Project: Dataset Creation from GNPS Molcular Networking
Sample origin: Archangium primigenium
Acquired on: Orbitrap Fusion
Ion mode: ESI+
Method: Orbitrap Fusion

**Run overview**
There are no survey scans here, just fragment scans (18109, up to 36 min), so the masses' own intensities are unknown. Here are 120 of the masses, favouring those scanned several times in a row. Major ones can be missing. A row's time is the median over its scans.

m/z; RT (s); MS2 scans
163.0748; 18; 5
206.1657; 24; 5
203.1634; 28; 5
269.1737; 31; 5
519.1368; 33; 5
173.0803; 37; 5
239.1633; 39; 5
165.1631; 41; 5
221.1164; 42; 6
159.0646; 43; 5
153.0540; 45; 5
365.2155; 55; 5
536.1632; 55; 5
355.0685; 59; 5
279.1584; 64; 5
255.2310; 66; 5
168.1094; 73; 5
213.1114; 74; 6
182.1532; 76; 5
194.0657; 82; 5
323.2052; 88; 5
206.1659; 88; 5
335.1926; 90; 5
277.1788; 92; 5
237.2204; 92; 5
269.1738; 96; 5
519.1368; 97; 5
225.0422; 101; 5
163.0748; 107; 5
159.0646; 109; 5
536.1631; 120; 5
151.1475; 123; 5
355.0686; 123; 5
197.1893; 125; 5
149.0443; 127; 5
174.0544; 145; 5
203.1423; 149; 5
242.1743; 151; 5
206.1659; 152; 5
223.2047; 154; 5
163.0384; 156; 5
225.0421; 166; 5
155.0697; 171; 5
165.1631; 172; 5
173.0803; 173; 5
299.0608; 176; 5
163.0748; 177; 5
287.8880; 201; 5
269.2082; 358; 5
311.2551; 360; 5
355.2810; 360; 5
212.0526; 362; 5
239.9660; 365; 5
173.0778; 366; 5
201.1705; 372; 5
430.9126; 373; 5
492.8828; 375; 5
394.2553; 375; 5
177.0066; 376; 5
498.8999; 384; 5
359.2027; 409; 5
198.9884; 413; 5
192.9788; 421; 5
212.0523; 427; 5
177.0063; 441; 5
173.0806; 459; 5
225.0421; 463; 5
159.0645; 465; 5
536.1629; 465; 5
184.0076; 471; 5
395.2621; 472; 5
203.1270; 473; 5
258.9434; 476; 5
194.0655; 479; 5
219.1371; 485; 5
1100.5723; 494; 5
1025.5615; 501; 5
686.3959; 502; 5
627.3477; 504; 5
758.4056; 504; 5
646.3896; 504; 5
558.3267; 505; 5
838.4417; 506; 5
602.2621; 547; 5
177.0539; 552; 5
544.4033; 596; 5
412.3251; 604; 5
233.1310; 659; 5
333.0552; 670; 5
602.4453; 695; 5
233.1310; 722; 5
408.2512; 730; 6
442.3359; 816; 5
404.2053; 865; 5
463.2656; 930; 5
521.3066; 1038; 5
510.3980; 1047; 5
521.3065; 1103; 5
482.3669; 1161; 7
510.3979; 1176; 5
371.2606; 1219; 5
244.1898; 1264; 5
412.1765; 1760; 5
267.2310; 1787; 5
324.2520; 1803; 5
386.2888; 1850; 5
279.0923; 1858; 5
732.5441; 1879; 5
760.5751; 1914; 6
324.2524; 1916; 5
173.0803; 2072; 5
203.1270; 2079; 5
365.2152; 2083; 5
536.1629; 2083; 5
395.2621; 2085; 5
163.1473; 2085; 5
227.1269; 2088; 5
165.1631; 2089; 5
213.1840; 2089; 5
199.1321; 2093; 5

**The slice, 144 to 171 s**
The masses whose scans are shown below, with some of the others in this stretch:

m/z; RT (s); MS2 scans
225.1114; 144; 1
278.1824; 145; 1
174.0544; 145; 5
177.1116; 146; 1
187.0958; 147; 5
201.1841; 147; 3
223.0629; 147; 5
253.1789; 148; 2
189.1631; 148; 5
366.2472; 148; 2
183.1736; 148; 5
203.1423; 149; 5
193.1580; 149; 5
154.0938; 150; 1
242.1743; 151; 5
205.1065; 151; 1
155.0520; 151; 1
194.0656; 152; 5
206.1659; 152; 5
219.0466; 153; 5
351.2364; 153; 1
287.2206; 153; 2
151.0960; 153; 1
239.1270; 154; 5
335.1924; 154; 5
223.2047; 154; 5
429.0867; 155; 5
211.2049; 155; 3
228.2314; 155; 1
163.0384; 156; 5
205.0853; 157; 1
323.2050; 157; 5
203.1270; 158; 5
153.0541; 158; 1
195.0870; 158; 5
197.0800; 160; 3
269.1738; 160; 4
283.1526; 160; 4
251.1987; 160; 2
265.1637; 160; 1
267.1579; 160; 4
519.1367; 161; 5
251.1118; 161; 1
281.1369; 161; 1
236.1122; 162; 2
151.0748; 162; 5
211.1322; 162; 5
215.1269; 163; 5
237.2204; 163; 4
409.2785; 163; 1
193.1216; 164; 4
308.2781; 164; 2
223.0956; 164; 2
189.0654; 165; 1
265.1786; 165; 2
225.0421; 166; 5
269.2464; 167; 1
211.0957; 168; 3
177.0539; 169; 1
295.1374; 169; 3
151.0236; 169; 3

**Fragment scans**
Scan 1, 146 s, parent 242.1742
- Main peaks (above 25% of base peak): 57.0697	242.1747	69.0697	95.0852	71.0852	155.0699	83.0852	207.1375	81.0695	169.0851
Composition C13H24NO3+; not identified further.
Peaks: 242.1747: C13H24NO3+ (precursor); 207.1375: C13H19O2+ (H2O + NH3 lost); 169.0851: C9H13O3+ (C4H11N lost); 155.0699: C8H11O3+ (C5H13N lost); 95.0852: C7H11+; 83.0852: C6H11+; 81.0695: C6H9+; 71.0852: C5H11+; 69.0697: C5H9+; 57.0697: C4H9+

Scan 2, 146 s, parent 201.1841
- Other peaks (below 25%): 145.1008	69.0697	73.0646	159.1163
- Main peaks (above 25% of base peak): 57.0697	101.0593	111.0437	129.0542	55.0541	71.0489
C12H25O2+; most likely C12H24O2 as [M+H]+. No structure assigned.
Peaks: 101.0593: C5H9O2+; 73.0646: C4H9O+; 71.0489: C4H7O+; 69.0697: C5H9+; 57.0697: C4H9+; 55.0541: C4H7+

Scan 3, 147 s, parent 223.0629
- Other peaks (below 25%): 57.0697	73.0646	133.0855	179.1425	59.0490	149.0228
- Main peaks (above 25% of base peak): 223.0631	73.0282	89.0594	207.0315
Fragments with one fitting formula: 89.0594 C4H9O2+, 73.0646 C4H9O+, 73.0282 C3H5O2+, 59.0490 C3H7O+, 57.0697 C4H9+.

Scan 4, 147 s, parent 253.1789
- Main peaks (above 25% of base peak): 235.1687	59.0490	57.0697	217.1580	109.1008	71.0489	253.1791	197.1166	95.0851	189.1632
C15H25O3+; most likely C15H24O3 as [M+H]+. No structure assigned.
Peaks: 253.1791: C15H25O3+ (precursor); 235.1687: C15H23O2+ (H2O lost); 217.1580: C15H21O+ (2 H2O lost); 197.1166: C11H17O3+ (C4H8 lost); 189.1632: C14H21+ (CH2O2 + H2O lost); 109.1008: C8H13+; 95.0851: C7H11+; 71.0489: C4H7O+; 59.0490: C3H7O+; 57.0697: C4H9+

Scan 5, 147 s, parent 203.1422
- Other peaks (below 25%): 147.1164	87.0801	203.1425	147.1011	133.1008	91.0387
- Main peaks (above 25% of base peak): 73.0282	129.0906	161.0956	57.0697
Composition C14H19O+; not identified further.

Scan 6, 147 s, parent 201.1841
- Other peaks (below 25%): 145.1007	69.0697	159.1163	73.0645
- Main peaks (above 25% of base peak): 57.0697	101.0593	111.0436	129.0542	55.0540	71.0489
C12H25O2+; most likely C12H24O2 as [M+H]+. No structure assigned.
Peaks: 101.0593: C5H9O2+; 73.0645: C4H9O+; 71.0489: C4H7O+; 69.0697: C5H9+; 57.0697: C4H9+; 55.0540: C4H7+

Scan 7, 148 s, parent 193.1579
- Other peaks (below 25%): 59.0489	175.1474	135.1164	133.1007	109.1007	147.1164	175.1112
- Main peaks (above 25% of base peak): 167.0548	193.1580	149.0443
C13H21O+; most likely C13H20O as [M+H]+. No structure assigned. Much of the strong signal is not assigned to this ion.

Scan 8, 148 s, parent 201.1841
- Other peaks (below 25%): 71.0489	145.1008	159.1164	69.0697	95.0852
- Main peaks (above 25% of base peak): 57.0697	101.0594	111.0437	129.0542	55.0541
C12H25O2+; most likely C12H24O2 as [M+H]+. No structure assigned.
Peaks: 101.0594: C5H9O2+; 95.0852: C7H11+; 71.0489: C4H7O+; 69.0697: C5H9+; 57.0697: C4H9+; 55.0541: C4H7+

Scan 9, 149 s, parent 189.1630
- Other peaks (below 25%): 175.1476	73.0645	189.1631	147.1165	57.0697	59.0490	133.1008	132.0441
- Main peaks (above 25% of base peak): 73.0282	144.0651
Tentative composition C14H21+. This spectrum alone may not be enough to confirm it. Much of the strong signal is not assigned to this ion.

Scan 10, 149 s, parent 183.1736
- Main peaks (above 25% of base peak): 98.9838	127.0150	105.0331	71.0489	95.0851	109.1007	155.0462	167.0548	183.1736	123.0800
C12H23O+; most likely C12H22O as [M+H]+. No structure assigned.

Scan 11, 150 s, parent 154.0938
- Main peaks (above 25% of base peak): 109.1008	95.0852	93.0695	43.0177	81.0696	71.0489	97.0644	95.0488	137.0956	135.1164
Tentative composition C9H13O2+. The selected precursor is its M+1 isotope peak.

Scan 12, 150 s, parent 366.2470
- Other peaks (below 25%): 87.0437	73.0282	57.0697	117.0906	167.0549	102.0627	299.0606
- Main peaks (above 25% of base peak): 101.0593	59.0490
C17H36NO7+; most likely C17H32O7 as [M+NH4]+. No structure assigned.
Peaks: 167.0549: C5H11O6+; 117.0906: C6H13O2+; 101.0593: C5H9O2+; 87.0437: C4H7O2+; 73.0282: C3H5O2+; 59.0490: C3H7O+; 57.0697: C4H9+

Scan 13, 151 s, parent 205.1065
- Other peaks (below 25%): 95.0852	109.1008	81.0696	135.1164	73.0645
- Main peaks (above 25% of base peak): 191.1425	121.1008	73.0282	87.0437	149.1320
Composition C9H17O5+; not identified further. This ion alone may not settle the call.

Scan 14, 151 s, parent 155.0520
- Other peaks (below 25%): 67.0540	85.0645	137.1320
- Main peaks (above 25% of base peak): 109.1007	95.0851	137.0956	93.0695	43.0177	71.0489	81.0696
Tentative composition C8H11OS+.
Peaks: 95.0851: C7H11+ (COS lost); 93.0695: C7H9+ (CH2OS lost); 85.0645: C5H9O+ (C3H2S lost); 81.0696: C6H9+ (C2H2OS lost); 71.0489: C4H7O+ (C4H4S lost); 67.0540: C5H7+ (C3H4OS lost); 43.0177: C2H3O+

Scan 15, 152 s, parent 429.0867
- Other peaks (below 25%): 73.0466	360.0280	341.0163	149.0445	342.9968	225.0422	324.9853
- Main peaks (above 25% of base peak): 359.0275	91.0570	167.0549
Likely siloxane background ion.

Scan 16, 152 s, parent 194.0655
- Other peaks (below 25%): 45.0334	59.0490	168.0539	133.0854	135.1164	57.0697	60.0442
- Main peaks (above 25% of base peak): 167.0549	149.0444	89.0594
Likely magnesium adduct ion: MgC8H12NO3+.

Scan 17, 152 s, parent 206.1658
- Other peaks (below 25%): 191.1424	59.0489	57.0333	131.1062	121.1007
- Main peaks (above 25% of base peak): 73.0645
Not annotated.

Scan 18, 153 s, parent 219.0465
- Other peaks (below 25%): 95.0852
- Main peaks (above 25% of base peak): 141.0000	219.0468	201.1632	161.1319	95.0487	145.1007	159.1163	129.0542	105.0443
C12H10O2S, seen as [M+H]+; assigned to Diphenylsulfone, O=S(=O)(c1ccccc1)c1ccccc1.

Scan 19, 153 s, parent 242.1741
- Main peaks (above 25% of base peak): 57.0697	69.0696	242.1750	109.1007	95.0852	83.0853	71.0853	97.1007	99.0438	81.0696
Composition C13H24NO3+; not identified further.
Peaks: 242.1750: C13H24NO3+ (precursor); 109.1007: C8H13+; 99.0438: C5H7O2+; 97.1007: C7H13+; 95.0852: C7H11+; 83.0853: C6H11+; 81.0696: C6H9+; 71.0853: C5H11+; 69.0696: C5H9+; 57.0697: C4H9+

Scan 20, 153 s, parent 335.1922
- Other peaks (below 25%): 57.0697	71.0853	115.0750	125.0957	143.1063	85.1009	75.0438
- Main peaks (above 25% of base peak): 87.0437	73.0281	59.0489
Fragments with one fitting formula: 143.1063 C8H15O2+, 125.0957 C8H13O+, 115.0750 C6H11O2+, 87.0437 C4H7O2+, 85.1009 C6H13+, 75.0438 C3H7O2+, 73.0281 C3H5O2+, 71.0853 C5H11+, 59.0489 C3H7O+, 57.0697 C4H9+.

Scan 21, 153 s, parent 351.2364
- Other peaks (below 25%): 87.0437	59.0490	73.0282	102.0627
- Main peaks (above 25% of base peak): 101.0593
C17H35O7+; most likely C17H34O7 as [M+H]+. No structure assigned.
Peaks: 101.0593: C5H9O2+; 87.0437: C4H7O2+; 73.0282: C3H5O2+; 59.0490: C3H7O+

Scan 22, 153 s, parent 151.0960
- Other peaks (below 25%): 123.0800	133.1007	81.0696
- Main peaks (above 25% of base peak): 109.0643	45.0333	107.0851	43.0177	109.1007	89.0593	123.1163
C6H15O4+; most likely C6H14O4 as [M+H]+. No structure assigned. Much of the strong signal is not assigned to this ion.

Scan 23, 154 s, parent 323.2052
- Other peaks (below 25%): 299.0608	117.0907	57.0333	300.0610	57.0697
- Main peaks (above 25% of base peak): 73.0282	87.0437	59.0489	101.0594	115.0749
C15H31O7+; most likely C15H30O7 as [M+H]+. No structure assigned.
Peaks: 117.0907: C6H13O2+; 115.0749: C6H11O2+; 101.0594: C5H9O2+; 87.0437: C4H7O2+; 73.0282: C3H5O2+; 59.0489: C3H7O+; 57.0697: C4H9+; 57.0333: C3H5O+

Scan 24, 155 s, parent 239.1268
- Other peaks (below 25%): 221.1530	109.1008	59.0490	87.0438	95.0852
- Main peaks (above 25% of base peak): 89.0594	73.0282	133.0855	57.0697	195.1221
C13H19O4+; most likely C13H18O4 as [M+H]+. No structure assigned.
Peaks: 109.1008: C8H13+; 95.0852: C7H11+; 89.0594: C4H9O2+; 87.0438: C4H7O2+; 73.0282: C3H5O2+; 59.0490: C3H7O+; 57.0697: C4H9+

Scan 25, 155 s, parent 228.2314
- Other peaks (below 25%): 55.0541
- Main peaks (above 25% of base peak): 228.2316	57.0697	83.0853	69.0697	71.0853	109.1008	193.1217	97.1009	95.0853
C14H30NO+; most likely C14H29NO as [M+H]+. No structure assigned.
Candidates for C14H29NO [M+H]+, with the chance of each: Tetradecanamide, CCCCCCCCCCCCCC(N)=O, p=15%; not listed, p=85%
Peaks: 228.2316: C14H30NO+ (precursor); 109.1008: C8H13+; 97.1009: C7H13+; 95.0853: C7H11+; 83.0853: C6H11+; 71.0853: C5H11+; 69.0697: C5H9+; 57.0697: C4H9+; 55.0541: C4H7+

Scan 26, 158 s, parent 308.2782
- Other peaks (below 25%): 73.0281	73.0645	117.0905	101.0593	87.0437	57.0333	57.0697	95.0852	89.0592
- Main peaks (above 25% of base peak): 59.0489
Tentative composition C16H38NO4+.
Peaks: 117.0905: C6H13O2+; 101.0593: C5H9O2+; 95.0852: C7H11+; 87.0437: C4H7O2+; 73.0645: C4H9O+; 73.0281: C3H5O2+; 59.0489: C3H7O+; 57.0697: C4H9+; 57.0333: C3H5O+

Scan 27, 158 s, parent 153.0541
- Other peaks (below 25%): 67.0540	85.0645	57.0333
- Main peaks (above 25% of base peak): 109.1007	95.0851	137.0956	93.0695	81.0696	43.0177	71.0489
C8H9O3+; most likely C8H8O3 as [M+H]+. No structure assigned. Much of the strong signal is not assigned to this ion.

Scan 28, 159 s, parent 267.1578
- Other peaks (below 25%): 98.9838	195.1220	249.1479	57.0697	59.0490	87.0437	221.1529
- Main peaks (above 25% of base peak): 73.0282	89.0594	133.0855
Composition C15H23O4+; not identified further.
Peaks: 249.1479: C15H21O3+ (H2O lost); 221.1529: C14H21O2+ (CH2O2 lost); 87.0437: C4H7O2+; 73.0282: C3H5O2+; 59.0490: C3H7O+; 57.0697: C4H9+

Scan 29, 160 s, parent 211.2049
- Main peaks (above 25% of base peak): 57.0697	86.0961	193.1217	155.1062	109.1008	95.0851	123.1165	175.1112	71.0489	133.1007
Fragments with one fitting formula: 123.1165 C9H15+, 109.1008 C8H13+, 95.0851 C7H11+, 71.0489 C4H7O+, 57.0697 C4H9+.

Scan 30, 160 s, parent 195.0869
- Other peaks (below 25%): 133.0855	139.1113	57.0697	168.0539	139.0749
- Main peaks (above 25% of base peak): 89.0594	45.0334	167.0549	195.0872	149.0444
C8H11N4O2+; most likely C8H10N4O2 as [M+H]+. No structure assigned.
Peaks: 195.0872: C8H11N4O2+ (precursor); 167.0549: C6H7N4O2+ (C2H4 lost); 149.0444: C6H5N4O+ (C2H6O lost); 57.0697: C4H9+; 45.0334: C2H5O+

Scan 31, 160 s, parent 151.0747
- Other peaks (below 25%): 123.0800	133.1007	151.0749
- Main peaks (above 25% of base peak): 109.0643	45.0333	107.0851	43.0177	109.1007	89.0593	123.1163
C9H11O2+; most likely C9H10O2 as [M+H]+. No structure assigned.
Candidates for C9H10O2 [M+H]+, with the chance of each: p-Tolyl acetate, CC(=O)Oc1ccc(C)cc1, p=4%; Acetoanisole, COc1ccc(C(C)=O)cc1, p=4%; o-Tolyl acetate, CC(=O)Oc1ccccc1C, p=4%; not listed, p=88%
Peaks: 151.0749: C9H11O2+ (precursor); 123.0800: C8H11O+ (CO lost); 109.0643: C7H9O+ (C2H2O lost); 107.0851: C8H11+ (CO2 lost); 45.0333: C2H5O+; 43.0177: C2H3O+

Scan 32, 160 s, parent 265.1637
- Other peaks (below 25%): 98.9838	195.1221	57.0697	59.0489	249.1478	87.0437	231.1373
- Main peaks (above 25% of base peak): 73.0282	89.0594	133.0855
C12H25O6+; most likely C12H24O6 as [M+H]+. No structure assigned.
Peaks: 195.1221: C8H19O5+ (C4H6O lost); 89.0594: C4H9O2+; 87.0437: C4H7O2+; 73.0282: C3H5O2+; 59.0489: C3H7O+; 57.0697: C4H9+

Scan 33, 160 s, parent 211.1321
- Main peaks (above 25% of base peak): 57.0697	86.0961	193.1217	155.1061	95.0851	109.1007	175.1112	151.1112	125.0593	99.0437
Losses from the precursor: H2O to 193.1217, 2 H2O to 175.1112, C2H4O2 to 151.1112. Fragments with one fitting formula: 155.1061 C9H15O2+, 151.1112 C10H15O+, 125.0593 C7H9O2+, 109.1007 C8H13+, 99.0437 C5H7O2+, 95.0851 C7H11+, 86.0961 C5H12N+, 57.0697 C4H9+.

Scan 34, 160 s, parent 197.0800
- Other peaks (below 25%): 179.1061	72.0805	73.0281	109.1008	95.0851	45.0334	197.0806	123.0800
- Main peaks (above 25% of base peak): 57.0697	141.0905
Composition C10H13O4+; not identified further.
Peaks: 197.0806: C10H13O4+ (precursor); 141.0905: C8H13O2+ (C2O2 lost); 123.0800: C8H11O+ (C2H2O3 lost); 109.1008: C8H13+ (C2O4 lost); 95.0851: C7H11+; 73.0281: C3H5O2+; 57.0697: C4H9+; 45.0334: C2H5O+

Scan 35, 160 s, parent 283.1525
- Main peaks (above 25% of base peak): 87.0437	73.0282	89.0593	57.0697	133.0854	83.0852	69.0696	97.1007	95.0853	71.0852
C15H23O5+; most likely C15H22O5 as [M+H]+. No structure assigned.
Peaks: 97.1007: C7H13+; 95.0853: C7H11+; 89.0593: C4H9O2+; 87.0437: C4H7O2+; 83.0852: C6H11+; 73.0282: C3H5O2+; 71.0852: C5H11+; 69.0696: C5H9+; 57.0697: C4H9+

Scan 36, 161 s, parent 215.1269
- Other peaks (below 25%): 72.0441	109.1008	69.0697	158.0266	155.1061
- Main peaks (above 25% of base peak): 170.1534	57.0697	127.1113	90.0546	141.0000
C11H19O4+; most likely C11H18O4 as [M+H]+. No structure assigned.

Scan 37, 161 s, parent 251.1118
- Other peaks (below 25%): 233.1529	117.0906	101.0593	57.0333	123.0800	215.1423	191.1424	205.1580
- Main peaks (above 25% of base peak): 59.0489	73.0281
Ranked ion formulas (unconfirmed): C10H19O7+ 0.46. Fragments with one fitting formula: 117.0906 C6H13O2+, 101.0593 C5H9O2+, 73.0281 C3H5O2+, 59.0489 C3H7O+, 57.0333 C3H5O+.

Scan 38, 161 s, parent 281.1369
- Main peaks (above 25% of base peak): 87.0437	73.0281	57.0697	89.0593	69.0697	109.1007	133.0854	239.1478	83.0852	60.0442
Composition C15H21O5+; not identified further.
Peaks: 109.1007: C8H13+; 89.0593: C4H9O2+; 87.0437: C4H7O2+; 83.0852: C6H11+; 73.0281: C3H5O2+; 69.0697: C5H9+; 57.0697: C4H9+

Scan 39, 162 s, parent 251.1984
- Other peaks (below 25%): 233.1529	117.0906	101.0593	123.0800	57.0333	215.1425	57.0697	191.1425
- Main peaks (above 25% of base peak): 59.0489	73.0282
Fragments with one fitting formula: 123.0800 C8H11O+, 117.0906 C6H13O2+, 101.0593 C5H9O2+, 73.0282 C3H5O2+, 59.0489 C3H7O+, 57.0697 C4H9+, 57.0333 C3H5O+.

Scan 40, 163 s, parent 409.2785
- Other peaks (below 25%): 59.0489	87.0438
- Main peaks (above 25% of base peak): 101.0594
Composition C20H41O8+; not identified further.
Candidates for C20H40O8 [M+H]+, with the chance of each: CC(=O)OCC(C)OCC(C)OCC(C)OCC(C)OCC(C)OCC(C)O (in silico), p=11%; CC(=O)OC(C)COC(C)COC(C)COC(C)COC(C)COC(C)CO (in silico), p=8%; not listed, p=81%
Peaks: 101.0594: C5H9O2+; 87.0438: C4H7O2+; 59.0489: C3H7O+

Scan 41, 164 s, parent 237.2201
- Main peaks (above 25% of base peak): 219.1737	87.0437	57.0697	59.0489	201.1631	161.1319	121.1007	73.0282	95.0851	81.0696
C16H29O+; most likely C16H28O as [M+H]+. No structure assigned.
Peaks: 121.1007: C9H13+; 95.0851: C7H11+; 81.0696: C6H9+; 59.0489: C3H7O+; 57.0697: C4H9+

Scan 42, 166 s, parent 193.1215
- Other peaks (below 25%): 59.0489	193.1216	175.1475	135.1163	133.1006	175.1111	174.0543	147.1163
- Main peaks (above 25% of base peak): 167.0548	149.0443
C12H17O2+; most likely C12H16O2 as [M+H]+. No structure assigned. Much of the strong signal is not assigned to this ion.

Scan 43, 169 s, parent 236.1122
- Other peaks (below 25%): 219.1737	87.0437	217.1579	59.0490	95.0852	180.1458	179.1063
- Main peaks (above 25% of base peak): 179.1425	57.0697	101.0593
Tentative composition C9H18NO6+.

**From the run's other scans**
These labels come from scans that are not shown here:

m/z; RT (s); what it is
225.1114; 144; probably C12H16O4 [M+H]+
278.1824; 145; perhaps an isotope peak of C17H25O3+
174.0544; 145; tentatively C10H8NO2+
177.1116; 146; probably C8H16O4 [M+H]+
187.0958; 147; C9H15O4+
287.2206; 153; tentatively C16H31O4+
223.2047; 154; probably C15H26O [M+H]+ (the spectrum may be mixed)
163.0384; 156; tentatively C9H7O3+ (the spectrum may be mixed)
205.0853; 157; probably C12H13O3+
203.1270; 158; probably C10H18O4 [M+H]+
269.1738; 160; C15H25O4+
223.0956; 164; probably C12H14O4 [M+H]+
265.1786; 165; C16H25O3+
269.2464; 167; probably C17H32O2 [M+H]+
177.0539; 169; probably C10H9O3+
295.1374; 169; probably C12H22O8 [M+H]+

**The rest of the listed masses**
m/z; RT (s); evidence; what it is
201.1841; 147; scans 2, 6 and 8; probably C12H24O2 [M+H]+
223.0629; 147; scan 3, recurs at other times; unknown (perhaps background, or a peak's tail)
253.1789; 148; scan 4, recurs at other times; probably C15H24O3 [M+H]+ (perhaps background, or a peak's tail)
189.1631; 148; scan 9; tentatively C14H21+ (the spectrum may be mixed)
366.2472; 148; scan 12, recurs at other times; probably C17H32O7 [M+NH4]+ (perhaps background, or a peak's tail)
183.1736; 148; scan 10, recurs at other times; probably C12H22O [M+H]+ (perhaps background, or a peak's tail)
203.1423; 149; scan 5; probably C14H19O+
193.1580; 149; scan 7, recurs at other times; probably C13H20O [M+H]+ (the spectrum may be mixed) (perhaps background, or a peak's tail)
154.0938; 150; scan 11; perhaps an isotope peak of C9H13O2+
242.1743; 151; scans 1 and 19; C13H24NO3+
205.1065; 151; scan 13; probably C9H17O5+
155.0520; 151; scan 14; tentatively C8H11OS+
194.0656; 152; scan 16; probably a magnesium adduct ion
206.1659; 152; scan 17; unknown
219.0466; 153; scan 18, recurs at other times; likely Diphenylsulfone, C12H10O2S [M+H]+, usually a lab contaminant (perhaps background, or a peak's tail)
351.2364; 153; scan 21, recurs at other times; probably C17H34O7 [M+H]+ (perhaps background, or a peak's tail)
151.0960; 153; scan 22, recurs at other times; probably C6H14O4 [M+H]+ (the spectrum may be mixed) (perhaps background, or a peak's tail)
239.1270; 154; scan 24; probably C13H18O4 [M+H]+
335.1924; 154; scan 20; unknown
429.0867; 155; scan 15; probably a siloxane background ion
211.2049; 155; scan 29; unknown
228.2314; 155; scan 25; probably C14H29NO [M+H]+
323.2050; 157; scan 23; probably C15H30O7 [M+H]+
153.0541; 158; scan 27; probably C8H8O3 [M+H]+ (the spectrum may be mixed)
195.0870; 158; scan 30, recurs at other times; probably C8H10N4O2 [M+H]+ (perhaps background, or a peak's tail)
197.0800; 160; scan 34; C10H13O4+
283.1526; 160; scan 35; probably C15H22O5 [M+H]+
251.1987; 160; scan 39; unknown
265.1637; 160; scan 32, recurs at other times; probably C12H24O6 [M+H]+ (perhaps background, or a peak's tail)
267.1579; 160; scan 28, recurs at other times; C15H23O4+ (perhaps background, or a peak's tail)
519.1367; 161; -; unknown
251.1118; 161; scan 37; unknown
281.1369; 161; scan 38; C15H21O5+
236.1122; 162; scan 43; tentatively C9H18NO6+
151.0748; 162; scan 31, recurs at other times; probably C9H10O2 [M+H]+ (perhaps background, or a peak's tail)
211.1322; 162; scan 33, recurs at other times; unknown (perhaps background, or a peak's tail)
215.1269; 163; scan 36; probably C11H18O4 [M+H]+
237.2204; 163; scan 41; probably C16H28O [M+H]+
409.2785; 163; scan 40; C20H41O8+
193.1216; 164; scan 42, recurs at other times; probably C12H16O2 [M+H]+ (the spectrum may be mixed) (perhaps background, or a peak's tail)
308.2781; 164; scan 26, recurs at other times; tentatively C16H38NO4+ (perhaps background, or a peak's tail)
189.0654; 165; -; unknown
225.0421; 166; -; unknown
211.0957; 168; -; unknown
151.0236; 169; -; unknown